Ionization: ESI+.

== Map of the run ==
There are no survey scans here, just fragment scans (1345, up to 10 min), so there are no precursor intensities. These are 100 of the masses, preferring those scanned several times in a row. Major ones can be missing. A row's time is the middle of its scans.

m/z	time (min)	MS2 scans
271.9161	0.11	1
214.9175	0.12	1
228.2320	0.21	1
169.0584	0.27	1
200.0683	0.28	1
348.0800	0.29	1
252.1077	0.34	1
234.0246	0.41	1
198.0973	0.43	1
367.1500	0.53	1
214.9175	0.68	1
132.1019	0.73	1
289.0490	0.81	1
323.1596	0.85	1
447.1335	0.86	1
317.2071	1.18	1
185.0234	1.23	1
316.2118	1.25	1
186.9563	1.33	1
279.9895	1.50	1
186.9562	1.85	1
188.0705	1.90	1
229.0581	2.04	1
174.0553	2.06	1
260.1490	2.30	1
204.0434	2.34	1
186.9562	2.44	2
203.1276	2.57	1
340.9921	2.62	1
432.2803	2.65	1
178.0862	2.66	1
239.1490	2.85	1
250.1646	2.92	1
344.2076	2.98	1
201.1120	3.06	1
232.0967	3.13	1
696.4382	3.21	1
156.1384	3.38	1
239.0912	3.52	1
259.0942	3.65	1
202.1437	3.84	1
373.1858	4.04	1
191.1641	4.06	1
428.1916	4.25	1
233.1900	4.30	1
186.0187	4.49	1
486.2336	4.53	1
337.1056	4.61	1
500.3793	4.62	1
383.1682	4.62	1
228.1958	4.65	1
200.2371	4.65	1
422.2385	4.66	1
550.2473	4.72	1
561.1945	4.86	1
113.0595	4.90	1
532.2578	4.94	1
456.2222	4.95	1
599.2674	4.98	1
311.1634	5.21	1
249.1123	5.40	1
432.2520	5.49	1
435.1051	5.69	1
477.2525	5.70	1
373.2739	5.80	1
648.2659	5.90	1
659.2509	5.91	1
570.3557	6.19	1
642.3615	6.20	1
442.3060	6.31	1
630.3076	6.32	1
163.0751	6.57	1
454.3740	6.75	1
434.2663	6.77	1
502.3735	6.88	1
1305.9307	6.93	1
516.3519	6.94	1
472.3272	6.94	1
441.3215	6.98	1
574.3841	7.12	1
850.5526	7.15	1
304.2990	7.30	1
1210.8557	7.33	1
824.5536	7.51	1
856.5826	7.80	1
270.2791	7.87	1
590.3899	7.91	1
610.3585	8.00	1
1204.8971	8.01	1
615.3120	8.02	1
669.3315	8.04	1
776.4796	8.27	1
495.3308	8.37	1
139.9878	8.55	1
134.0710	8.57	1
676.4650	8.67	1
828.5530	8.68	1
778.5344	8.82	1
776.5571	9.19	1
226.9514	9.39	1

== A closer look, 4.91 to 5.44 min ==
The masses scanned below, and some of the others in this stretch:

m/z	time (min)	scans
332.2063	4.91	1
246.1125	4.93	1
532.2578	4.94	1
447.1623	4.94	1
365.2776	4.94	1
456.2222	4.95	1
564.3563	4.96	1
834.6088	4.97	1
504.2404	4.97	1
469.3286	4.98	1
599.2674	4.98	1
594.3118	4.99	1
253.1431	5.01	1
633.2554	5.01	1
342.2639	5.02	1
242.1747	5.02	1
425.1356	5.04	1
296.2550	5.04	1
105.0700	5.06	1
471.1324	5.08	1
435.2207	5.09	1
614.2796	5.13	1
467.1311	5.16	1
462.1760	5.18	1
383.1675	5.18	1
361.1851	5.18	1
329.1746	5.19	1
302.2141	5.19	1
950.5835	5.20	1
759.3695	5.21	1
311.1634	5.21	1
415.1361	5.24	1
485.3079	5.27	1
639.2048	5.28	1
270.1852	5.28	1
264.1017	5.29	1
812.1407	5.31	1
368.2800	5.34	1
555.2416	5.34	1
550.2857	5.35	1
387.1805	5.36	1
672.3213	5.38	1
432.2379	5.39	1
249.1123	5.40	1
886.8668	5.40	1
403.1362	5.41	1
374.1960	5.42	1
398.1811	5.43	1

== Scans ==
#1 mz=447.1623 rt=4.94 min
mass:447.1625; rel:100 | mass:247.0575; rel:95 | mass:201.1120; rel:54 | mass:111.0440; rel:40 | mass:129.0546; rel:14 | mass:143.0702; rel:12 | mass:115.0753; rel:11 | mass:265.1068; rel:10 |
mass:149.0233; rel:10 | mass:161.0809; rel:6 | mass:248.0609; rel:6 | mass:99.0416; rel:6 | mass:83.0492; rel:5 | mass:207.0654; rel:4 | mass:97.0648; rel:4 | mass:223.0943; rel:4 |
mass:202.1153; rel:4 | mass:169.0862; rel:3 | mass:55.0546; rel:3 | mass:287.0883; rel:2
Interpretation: Tentative composition C21H28NaO9+.
Fragment ions:
447.1625: C21H28NaO9+ (precursor)
265.1068: C14H17O5+
247.0575: C11H12NaO5+
223.0943: C10H16NaO4+
207.0654: C11H11O4+
201.1120: C10H17O4+
161.0809: C7H13O4+
149.0233: C8H5O3+
143.0702: C7H11O3+
129.0546: C6H9O3+
115.0753: C6H11O2+
111.0440: C6H7O2+
99.0416: C3H8NaO2+
97.0648: C6H9O+
83.0492: C5H7O+

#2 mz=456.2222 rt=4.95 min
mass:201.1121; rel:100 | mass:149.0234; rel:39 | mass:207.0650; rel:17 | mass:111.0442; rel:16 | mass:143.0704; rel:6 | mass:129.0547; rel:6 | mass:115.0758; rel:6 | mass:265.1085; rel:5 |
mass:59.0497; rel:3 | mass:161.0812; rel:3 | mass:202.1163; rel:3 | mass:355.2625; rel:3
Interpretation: Ranked ion formulas (unconfirmed): C22H34NO9+ 0.70. Assuming C22H34NO9+: fragment formulas: 207.0650 C11H11O4+, 201.1121 C10H17O4+, 149.0234 C8H5O3+, 143.0704 C7H11O3+, 129.0547 C6H9O3+, 115.0758 C6H11O2+, 111.0442 C6H7O2+.

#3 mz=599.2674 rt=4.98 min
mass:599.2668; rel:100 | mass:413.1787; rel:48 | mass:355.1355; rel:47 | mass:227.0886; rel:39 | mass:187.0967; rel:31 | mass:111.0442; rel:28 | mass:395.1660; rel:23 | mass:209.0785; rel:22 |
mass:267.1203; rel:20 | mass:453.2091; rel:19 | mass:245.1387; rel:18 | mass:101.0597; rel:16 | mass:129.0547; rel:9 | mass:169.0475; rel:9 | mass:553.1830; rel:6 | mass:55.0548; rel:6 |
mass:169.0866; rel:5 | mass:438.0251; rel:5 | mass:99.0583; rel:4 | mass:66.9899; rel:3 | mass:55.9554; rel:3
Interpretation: Ion C27H44NaO13+, likely [M+Na]+ of C27H44O13; structure open.
Fragment ions:
599.2668: C27H44NaO13+ (precursor)
453.2091: C21H34NaO9+
413.1787: C18H30NaO9+
355.1355: C15H24NaO8+
267.1203: C12H20NaO5+
245.1387: C12H21O5+
227.0886: C9H16NaO5+
209.0785: C9H14NaO4+
187.0967: C9H15O4+
169.0866: C9H13O3+
169.0475: C6H10NaO4+
129.0547: C6H9O3+
111.0442: C6H7O2+
101.0597: C5H9O2+
55.0548: C4H7+

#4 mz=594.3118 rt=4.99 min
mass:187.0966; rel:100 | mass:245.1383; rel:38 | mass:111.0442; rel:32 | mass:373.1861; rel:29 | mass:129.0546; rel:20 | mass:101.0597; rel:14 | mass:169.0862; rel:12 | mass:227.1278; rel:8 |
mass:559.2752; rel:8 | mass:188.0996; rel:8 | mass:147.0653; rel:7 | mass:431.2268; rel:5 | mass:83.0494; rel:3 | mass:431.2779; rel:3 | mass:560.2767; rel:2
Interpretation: Elutes with scan 3, and the two masses fit one molecule, C27H44O13, as [M+Na]+ there and [M+NH4]+ here. The ion is then C27H48NO13+.
Fragment ions:
559.2752: C27H43O12+ (H2O + NH3 lost)
431.2268: C21H35O9+
373.1861: C18H29O8+
245.1383: C12H21O5+
227.1278: C12H19O4+
187.0966: C9H15O4+
169.0862: C9H13O3+
147.0653: C6H11O4+
129.0546: C6H9O3+
111.0442: C6H7O2+
101.0597: C5H9O2+

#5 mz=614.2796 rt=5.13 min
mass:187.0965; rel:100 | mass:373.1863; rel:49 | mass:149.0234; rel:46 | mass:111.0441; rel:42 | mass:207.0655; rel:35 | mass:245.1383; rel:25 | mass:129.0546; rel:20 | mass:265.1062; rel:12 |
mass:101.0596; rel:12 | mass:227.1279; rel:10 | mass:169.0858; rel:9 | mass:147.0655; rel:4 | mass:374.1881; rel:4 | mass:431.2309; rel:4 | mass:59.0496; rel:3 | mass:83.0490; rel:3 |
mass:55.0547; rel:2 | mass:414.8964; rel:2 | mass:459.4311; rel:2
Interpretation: Small ions: 129.0546 C6H9O3+, 111.0441 C6H7O2+, 101.0596 C5H9O2+. Ranked ion formulas (unconfirmed): C29H44NO13+ 0.36.

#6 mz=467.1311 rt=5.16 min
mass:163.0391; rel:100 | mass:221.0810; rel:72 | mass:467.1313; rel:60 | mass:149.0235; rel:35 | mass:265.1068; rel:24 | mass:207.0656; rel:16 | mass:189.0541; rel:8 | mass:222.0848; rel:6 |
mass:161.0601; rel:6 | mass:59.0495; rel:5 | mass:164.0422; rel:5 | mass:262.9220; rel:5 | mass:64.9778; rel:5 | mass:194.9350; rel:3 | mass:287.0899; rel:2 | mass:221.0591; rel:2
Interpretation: Ion C23H24NaO9+, likely [M+Na]+ of C23H24O9; structure open. Another ion of the same compound would help confirm this.
Fragment ions:
467.1313: C23H24NaO9+ (precursor)
265.1068: C14H17O5+
221.0810: C12H13O4+
207.0656: C11H11O4+
189.0541: C11H9O3+
163.0391: C9H7O3+
161.0601: C10H9O2+
149.0235: C8H5O3+
59.0495: C3H7O+

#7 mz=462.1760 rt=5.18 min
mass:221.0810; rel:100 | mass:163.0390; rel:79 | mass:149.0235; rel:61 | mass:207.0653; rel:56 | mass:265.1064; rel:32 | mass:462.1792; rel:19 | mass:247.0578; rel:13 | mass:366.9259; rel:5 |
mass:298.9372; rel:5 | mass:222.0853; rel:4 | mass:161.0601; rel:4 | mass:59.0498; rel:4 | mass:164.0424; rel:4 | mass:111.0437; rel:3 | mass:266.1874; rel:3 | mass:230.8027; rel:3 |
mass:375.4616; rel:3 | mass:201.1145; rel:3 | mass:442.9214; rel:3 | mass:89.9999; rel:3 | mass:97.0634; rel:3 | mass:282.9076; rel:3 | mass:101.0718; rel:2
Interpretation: Appears at about the same time as scan 6, and together they fit one molecule, C23H24O9, as [M+Na]+ there and [M+NH4]+ here. The ion is then C23H28NO9+.
Fragment ions:
462.1792: C23H28NO9+ (precursor)
265.1064: C14H17O5+
221.0810: C12H13O4+
207.0653: C11H11O4+
163.0390: C9H7O3+
149.0235: C8H5O3+

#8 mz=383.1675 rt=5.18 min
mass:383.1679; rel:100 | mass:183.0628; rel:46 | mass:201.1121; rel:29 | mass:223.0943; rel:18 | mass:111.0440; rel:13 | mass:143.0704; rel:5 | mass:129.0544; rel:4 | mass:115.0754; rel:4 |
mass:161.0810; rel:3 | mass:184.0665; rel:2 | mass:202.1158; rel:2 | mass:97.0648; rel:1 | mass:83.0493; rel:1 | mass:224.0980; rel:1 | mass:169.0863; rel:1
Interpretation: Ion C17H28NaO8+, likely [M+Na]+ of C17H28O8; structure open.
Fragment ions:
383.1679: C17H28NaO8+ (precursor)
223.0943: C10H16NaO4+
201.1121: C10H17O4+
183.0628: C7H12NaO4+
161.0810: C7H13O4+
143.0704: C7H11O3+
129.0544: C6H9O3+
115.0754: C6H11O2+
111.0440: C6H7O2+

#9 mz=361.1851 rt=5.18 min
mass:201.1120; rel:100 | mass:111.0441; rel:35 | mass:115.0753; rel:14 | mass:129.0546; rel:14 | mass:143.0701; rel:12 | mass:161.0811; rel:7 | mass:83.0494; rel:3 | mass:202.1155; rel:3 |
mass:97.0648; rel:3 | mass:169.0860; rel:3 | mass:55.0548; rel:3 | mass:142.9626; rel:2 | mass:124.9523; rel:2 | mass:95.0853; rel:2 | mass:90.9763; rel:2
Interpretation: Appears at about the same time as scan 8, and the two masses fit one molecule, C17H28O8, as [M+Na]+ there and [M+H]+ here. So this ion is probably C17H29O8+.
Fragment ions:
201.1120: C10H17O4+
161.0811: C7H13O4+
143.0701: C7H11O3+
129.0546: C6H9O3+
115.0753: C6H11O2+
111.0441: C6H7O2+

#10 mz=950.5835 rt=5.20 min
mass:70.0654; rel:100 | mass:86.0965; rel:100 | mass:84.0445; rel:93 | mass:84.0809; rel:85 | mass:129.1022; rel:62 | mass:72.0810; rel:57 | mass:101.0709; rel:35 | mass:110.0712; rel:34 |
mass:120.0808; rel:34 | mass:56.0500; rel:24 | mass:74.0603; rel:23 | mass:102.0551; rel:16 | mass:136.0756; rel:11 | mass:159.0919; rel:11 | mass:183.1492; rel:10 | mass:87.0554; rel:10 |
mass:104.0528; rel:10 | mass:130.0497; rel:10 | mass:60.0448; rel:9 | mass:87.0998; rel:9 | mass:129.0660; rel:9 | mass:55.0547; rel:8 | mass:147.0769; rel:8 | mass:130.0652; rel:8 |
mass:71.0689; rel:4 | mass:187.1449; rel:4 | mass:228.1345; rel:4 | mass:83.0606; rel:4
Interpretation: Small ions: 159.0919 C10H11N2+, 147.0769 C5H11N2O3+, 136.0756 C8H10NO+, 130.0652 C9H8N+, 130.0497 C5H8NO3+, 129.1022 C6H13N2O+, 129.0660 C5H9N2O2+, 120.0808 C8H10N+, 110.0712 C5H8N3+, 102.0551 C4H8NO2+, 101.0709 C4H9N2O+, 87.0554 C3H7N2O+, 86.0965 C5H12N+, 84.0809 C5H10N+, 84.0445 C4H6NO+, 74.0603 C3H8NO+, 72.0810 C4H10N+, 70.0654 C4H8N+, 60.0448 C2H6NO+, 56.0500 C3H6N+, 55.0547 C4H7+. Possible markers: 120.0808 (phenylalanine immonium), 110.0712 (histidine immonium), 86.0965 (leucine or isoleucine immonium).

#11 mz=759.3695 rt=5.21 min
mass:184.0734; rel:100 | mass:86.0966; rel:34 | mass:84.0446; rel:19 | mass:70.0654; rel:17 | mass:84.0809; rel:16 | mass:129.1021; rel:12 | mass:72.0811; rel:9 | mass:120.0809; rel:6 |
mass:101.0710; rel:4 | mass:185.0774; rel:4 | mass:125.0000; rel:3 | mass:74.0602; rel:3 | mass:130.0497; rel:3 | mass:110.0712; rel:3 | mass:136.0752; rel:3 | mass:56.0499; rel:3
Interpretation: Small ions: 129.1021 C6H13N2O+, 120.0809 C8H10N+, 86.0966 C5H12N+, 84.0809 C5H10N+, 84.0446 C4H6NO+, 72.0811 C4H10N+, 70.0654 C4H8N+. Possible markers: 84.0809 (lysine or pipecolate immonium), 84.0446 (glutamate or glutamine fragment), 70.0654 (proline immonium). Ranked ion formulas (unconfirmed): C39H55N2O13+ 0.17.

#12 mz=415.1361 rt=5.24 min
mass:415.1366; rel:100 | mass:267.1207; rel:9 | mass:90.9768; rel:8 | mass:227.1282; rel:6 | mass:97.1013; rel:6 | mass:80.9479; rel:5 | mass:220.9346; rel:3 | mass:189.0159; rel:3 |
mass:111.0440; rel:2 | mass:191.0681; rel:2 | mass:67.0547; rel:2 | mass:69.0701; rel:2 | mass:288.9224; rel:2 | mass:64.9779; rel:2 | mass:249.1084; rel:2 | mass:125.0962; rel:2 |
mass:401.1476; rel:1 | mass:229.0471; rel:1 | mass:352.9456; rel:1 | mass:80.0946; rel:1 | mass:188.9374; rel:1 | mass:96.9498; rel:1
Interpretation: Tentative composition C20H24NaO8+.
Fragment ions:
415.1366: C20H24NaO8+ (precursor)
267.1207: C12H20NaO5+
229.0471: C11H10NaO4+
227.1282: C12H19O4+
191.0681: C9H12NaO3+
189.0159: C8H6NaO4+
125.0962: C8H13O+
111.0440: C6H7O2+
97.1013: C7H13+
69.0701: C5H9+
67.0547: C5H7+

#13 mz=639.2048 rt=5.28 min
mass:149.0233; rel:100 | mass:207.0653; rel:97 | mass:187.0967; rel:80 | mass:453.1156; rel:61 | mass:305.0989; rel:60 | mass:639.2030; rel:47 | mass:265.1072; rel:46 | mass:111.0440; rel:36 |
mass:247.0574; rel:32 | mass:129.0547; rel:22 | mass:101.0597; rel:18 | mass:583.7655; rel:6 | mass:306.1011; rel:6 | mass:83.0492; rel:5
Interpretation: Ranked ion formulas (unconfirmed): C31H36NaO13+ 0.67; C27H40ClO15+ 0.10. The first would be C31H36O13 as [M+Na]+. Assuming C31H36NaO13+: fragments: 453.1156 C22H22NaO9+, 305.0989 C14H18NaO6+, 265.1072 C14H17O5+, 247.0574 C11H12NaO5+, 207.0653 C11H11O4+, 187.0967 C9H15O4+, 149.0233 C8H5O3+, 129.0547 C6H9O3+, 111.0440 C6H7O2+, 101.0597 C5H9O2+, 83.0492 C5H7O+.

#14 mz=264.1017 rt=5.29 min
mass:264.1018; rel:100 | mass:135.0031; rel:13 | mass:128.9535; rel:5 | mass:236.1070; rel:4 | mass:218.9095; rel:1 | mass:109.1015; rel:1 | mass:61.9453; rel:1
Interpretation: Mass differences fit CO to 236.1070. Small ions: 109.1015 C8H13+.

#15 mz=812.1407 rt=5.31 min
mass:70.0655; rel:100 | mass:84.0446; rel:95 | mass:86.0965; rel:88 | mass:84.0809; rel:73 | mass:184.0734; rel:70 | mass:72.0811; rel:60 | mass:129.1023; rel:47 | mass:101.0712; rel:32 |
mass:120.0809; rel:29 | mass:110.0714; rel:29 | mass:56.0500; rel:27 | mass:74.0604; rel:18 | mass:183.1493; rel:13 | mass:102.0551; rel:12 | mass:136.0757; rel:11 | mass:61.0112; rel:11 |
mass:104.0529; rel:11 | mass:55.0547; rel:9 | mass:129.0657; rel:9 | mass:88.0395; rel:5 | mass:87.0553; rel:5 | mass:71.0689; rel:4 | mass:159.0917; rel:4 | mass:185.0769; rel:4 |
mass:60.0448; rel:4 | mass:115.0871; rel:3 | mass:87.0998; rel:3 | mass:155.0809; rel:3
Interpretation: Small ions: 136.0757 C8H10NO+, 129.1023 C6H13N2O+, 129.0657 C5H9N2O2+, 120.0809 C8H10N+, 110.0714 C5H8N3+, 102.0551 C4H8NO2+, 101.0712 C4H9N2O+, 88.0395 C3H6NO2+, 87.0553 C3H7N2O+, 86.0965 C5H12N+, 84.0809 C5H10N+, 84.0446 C4H6NO+, 74.0604 C3H8NO+, 72.0811 C4H10N+, 70.0655 C4H8N+, 56.0500 C3H6N+, 55.0547 C4H7+. Possible markers: 120.0809 (phenylalanine immonium), 110.0714 (histidine immonium), 84.0809 (lysine or pipecolate immonium).

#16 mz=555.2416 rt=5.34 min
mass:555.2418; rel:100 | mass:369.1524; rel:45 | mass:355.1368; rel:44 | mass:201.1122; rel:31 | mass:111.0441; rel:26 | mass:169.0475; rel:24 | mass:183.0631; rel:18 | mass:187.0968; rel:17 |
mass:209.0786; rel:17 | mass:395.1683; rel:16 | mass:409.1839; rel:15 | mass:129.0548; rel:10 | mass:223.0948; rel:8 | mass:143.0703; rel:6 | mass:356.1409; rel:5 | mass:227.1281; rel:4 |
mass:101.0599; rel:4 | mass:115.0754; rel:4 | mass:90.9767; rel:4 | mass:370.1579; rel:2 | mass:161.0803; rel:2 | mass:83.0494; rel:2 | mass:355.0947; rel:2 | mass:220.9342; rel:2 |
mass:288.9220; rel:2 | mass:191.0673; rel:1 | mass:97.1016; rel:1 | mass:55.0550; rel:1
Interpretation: Ion C25H40NaO12+, likely [M+Na]+ of C25H40O12; structure open.
Fragment ions:
555.2418: C25H40NaO12+ (precursor)
409.1839: C19H30NaO8+
395.1683: C18H28NaO8+
369.1524: C16H26NaO8+
355.1368: C15H24NaO8+
227.1281: C12H19O4+
223.0948: C10H16NaO4+
209.0786: C9H14NaO4+
201.1122: C10H17O4+
187.0968: C9H15O4+
183.0631: C7H12NaO4+
169.0475: C6H10NaO4+
161.0803: C7H13O4+
143.0703: C7H11O3+
129.0548: C6H9O3+
115.0754: C6H11O2+
111.0441: C6H7O2+
101.0599: C5H9O2+
83.0494: C5H7O+

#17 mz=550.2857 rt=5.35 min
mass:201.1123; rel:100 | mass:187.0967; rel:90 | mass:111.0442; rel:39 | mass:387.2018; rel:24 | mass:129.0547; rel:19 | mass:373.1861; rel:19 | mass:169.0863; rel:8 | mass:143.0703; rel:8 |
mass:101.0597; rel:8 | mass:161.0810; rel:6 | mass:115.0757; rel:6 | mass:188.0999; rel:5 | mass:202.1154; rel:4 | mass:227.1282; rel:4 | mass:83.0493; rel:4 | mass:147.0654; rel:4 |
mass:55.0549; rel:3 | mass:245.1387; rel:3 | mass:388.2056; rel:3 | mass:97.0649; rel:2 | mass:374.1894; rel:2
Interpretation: Comes out with scan 16, and together they fit one molecule, C25H40O12, as [M+Na]+ there and [M+NH4]+ here. So this ion is probably C25H44NO12+.
Fragment ions:
387.2018: C19H31O8+
373.1861: C18H29O8+
201.1123: C10H17O4+
187.0967: C9H15O4+
169.0863: C9H13O3+
161.0810: C7H13O4+
143.0703: C7H11O3+
129.0547: C6H9O3+
115.0757: C6H11O2+
111.0442: C6H7O2+
101.0597: C5H9O2+

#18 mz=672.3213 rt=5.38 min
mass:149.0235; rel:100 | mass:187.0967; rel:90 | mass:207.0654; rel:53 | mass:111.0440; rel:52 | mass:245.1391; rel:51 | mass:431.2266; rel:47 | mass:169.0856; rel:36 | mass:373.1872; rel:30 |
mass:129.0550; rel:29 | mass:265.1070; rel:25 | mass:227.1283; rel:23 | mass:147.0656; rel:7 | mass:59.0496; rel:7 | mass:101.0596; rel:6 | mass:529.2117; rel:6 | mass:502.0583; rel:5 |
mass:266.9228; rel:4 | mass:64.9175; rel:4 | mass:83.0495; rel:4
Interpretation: Small ions: 147.0656 C6H11O4+, 129.0550 C6H9O3+, 111.0440 C6H7O2+, 101.0596 C5H9O2+, 59.0496 C3H7O+. Ranked ion formulas (unconfirmed): C32H50NO14+ 0.35.

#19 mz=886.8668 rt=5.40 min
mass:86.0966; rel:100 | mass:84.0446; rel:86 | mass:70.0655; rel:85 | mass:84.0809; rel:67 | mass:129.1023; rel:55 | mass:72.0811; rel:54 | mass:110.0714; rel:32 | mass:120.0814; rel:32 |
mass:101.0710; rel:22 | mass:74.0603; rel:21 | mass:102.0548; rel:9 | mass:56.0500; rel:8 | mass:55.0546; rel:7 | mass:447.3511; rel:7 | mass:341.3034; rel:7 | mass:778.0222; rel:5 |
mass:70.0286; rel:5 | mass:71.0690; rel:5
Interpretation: Small ions: 129.1023 C6H13N2O+, 120.0814 C8H10N+, 110.0714 C5H8N3+, 102.0548 C4H8NO2+, 101.0710 C4H9N2O+, 86.0966 C5H12N+, 84.0809 C5H10N+, 84.0446 C4H6NO+, 74.0603 C3H8NO+, 72.0811 C4H10N+, 70.0655 C4H8N+, 56.0500 C3H6N+, 55.0546 C4H7+. Possible markers: 120.0814 (phenylalanine immonium), 110.0714 (histidine immonium), 86.0966 (leucine or isoleucine immonium).

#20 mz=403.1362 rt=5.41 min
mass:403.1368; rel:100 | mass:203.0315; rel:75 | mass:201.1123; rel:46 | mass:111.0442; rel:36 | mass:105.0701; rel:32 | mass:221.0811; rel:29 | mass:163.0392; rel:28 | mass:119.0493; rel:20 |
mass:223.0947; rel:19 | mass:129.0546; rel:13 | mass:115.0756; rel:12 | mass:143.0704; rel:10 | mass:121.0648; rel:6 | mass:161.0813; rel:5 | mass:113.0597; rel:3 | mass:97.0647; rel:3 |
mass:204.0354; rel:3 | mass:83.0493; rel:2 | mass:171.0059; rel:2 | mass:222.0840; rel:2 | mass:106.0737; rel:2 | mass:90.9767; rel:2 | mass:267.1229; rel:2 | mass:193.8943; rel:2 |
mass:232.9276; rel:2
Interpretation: Tentative composition C19H24NaO8+.
Fragment ions:
403.1368: C19H24NaO8+ (precursor)
223.0947: C10H16NaO4+
221.0811: C12H13O4+
203.0315: C9H8NaO4+
201.1123: C10H17O4+
163.0392: C9H7O3+
161.0813: C7H13O4+
143.0704: C7H11O3+
129.0546: C6H9O3+
121.0648: C8H9O+
119.0493: C8H7O+
115.0756: C6H11O2+
111.0442: C6H7O2+
105.0701: C8H9+

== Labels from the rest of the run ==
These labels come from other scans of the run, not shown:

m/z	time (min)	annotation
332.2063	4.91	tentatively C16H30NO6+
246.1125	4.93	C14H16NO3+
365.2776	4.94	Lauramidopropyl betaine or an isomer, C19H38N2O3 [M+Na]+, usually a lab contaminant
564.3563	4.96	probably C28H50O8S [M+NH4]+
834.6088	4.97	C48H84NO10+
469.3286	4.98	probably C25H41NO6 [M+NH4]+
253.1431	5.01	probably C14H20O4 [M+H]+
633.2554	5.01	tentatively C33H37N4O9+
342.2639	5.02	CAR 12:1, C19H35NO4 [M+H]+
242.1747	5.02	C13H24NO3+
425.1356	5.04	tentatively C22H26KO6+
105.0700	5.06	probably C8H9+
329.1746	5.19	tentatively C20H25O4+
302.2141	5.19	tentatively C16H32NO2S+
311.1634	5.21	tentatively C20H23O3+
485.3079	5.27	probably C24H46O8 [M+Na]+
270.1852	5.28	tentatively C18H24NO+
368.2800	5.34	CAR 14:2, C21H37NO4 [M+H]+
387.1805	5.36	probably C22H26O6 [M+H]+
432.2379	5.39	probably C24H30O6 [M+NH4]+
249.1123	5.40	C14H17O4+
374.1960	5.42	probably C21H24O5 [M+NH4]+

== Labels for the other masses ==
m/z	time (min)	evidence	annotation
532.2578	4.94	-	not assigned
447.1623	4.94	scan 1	tentatively C21H28NaO9+
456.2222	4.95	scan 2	not assigned
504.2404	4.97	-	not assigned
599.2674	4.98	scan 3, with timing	probably [M+Na]+ of the molecule that gives 594.3118 (C27H44O13)
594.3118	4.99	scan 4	probably C27H44O13 [M+NH4]+
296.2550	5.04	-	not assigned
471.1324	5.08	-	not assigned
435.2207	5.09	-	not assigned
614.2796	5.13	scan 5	not assigned
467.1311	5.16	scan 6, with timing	probably [M+Na]+ of the molecule that gives 462.1760 (C23H24O9)
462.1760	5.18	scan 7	probably C23H24O9 [M+NH4]+
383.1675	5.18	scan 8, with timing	probably [M+Na]+ of the molecule that gives 361.1851 (C17H28O8)
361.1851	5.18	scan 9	probably C17H28O8 [M+H]+
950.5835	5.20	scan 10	not assigned
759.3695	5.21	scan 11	not assigned
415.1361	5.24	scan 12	tentatively C20H24NaO8+
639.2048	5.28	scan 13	not assigned
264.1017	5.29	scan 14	not assigned
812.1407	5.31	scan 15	not assigned
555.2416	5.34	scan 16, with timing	probably [M+Na]+ of the molecule that gives 550.2857 (C25H40O12)
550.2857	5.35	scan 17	probably C25H40O12 [M+NH4]+
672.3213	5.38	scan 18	not assigned
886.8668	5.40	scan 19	not assigned
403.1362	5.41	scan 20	tentatively C19H24NaO8+
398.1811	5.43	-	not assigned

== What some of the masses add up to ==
- At 4.99 min, 2 masses probably come from one molecule, C27H44O13: 594.3118 [M+NH4]+ and 599.2674 [M+Na]+.
- At 5.18 min, 2 masses probably come from one molecule, C23H24O9: 462.1760 [M+NH4]+ and 467.1311 [M+Na]+.
- At 5.18 min, 2 masses probably come from one molecule, C17H28O8: 361.1851 [M+H]+ and 383.1675 [M+Na]+.
- At 5.35 min, 2 masses probably come from one molecule, C25H40O12: 550.2857 [M+NH4]+ and 555.2416 [M+Na]+.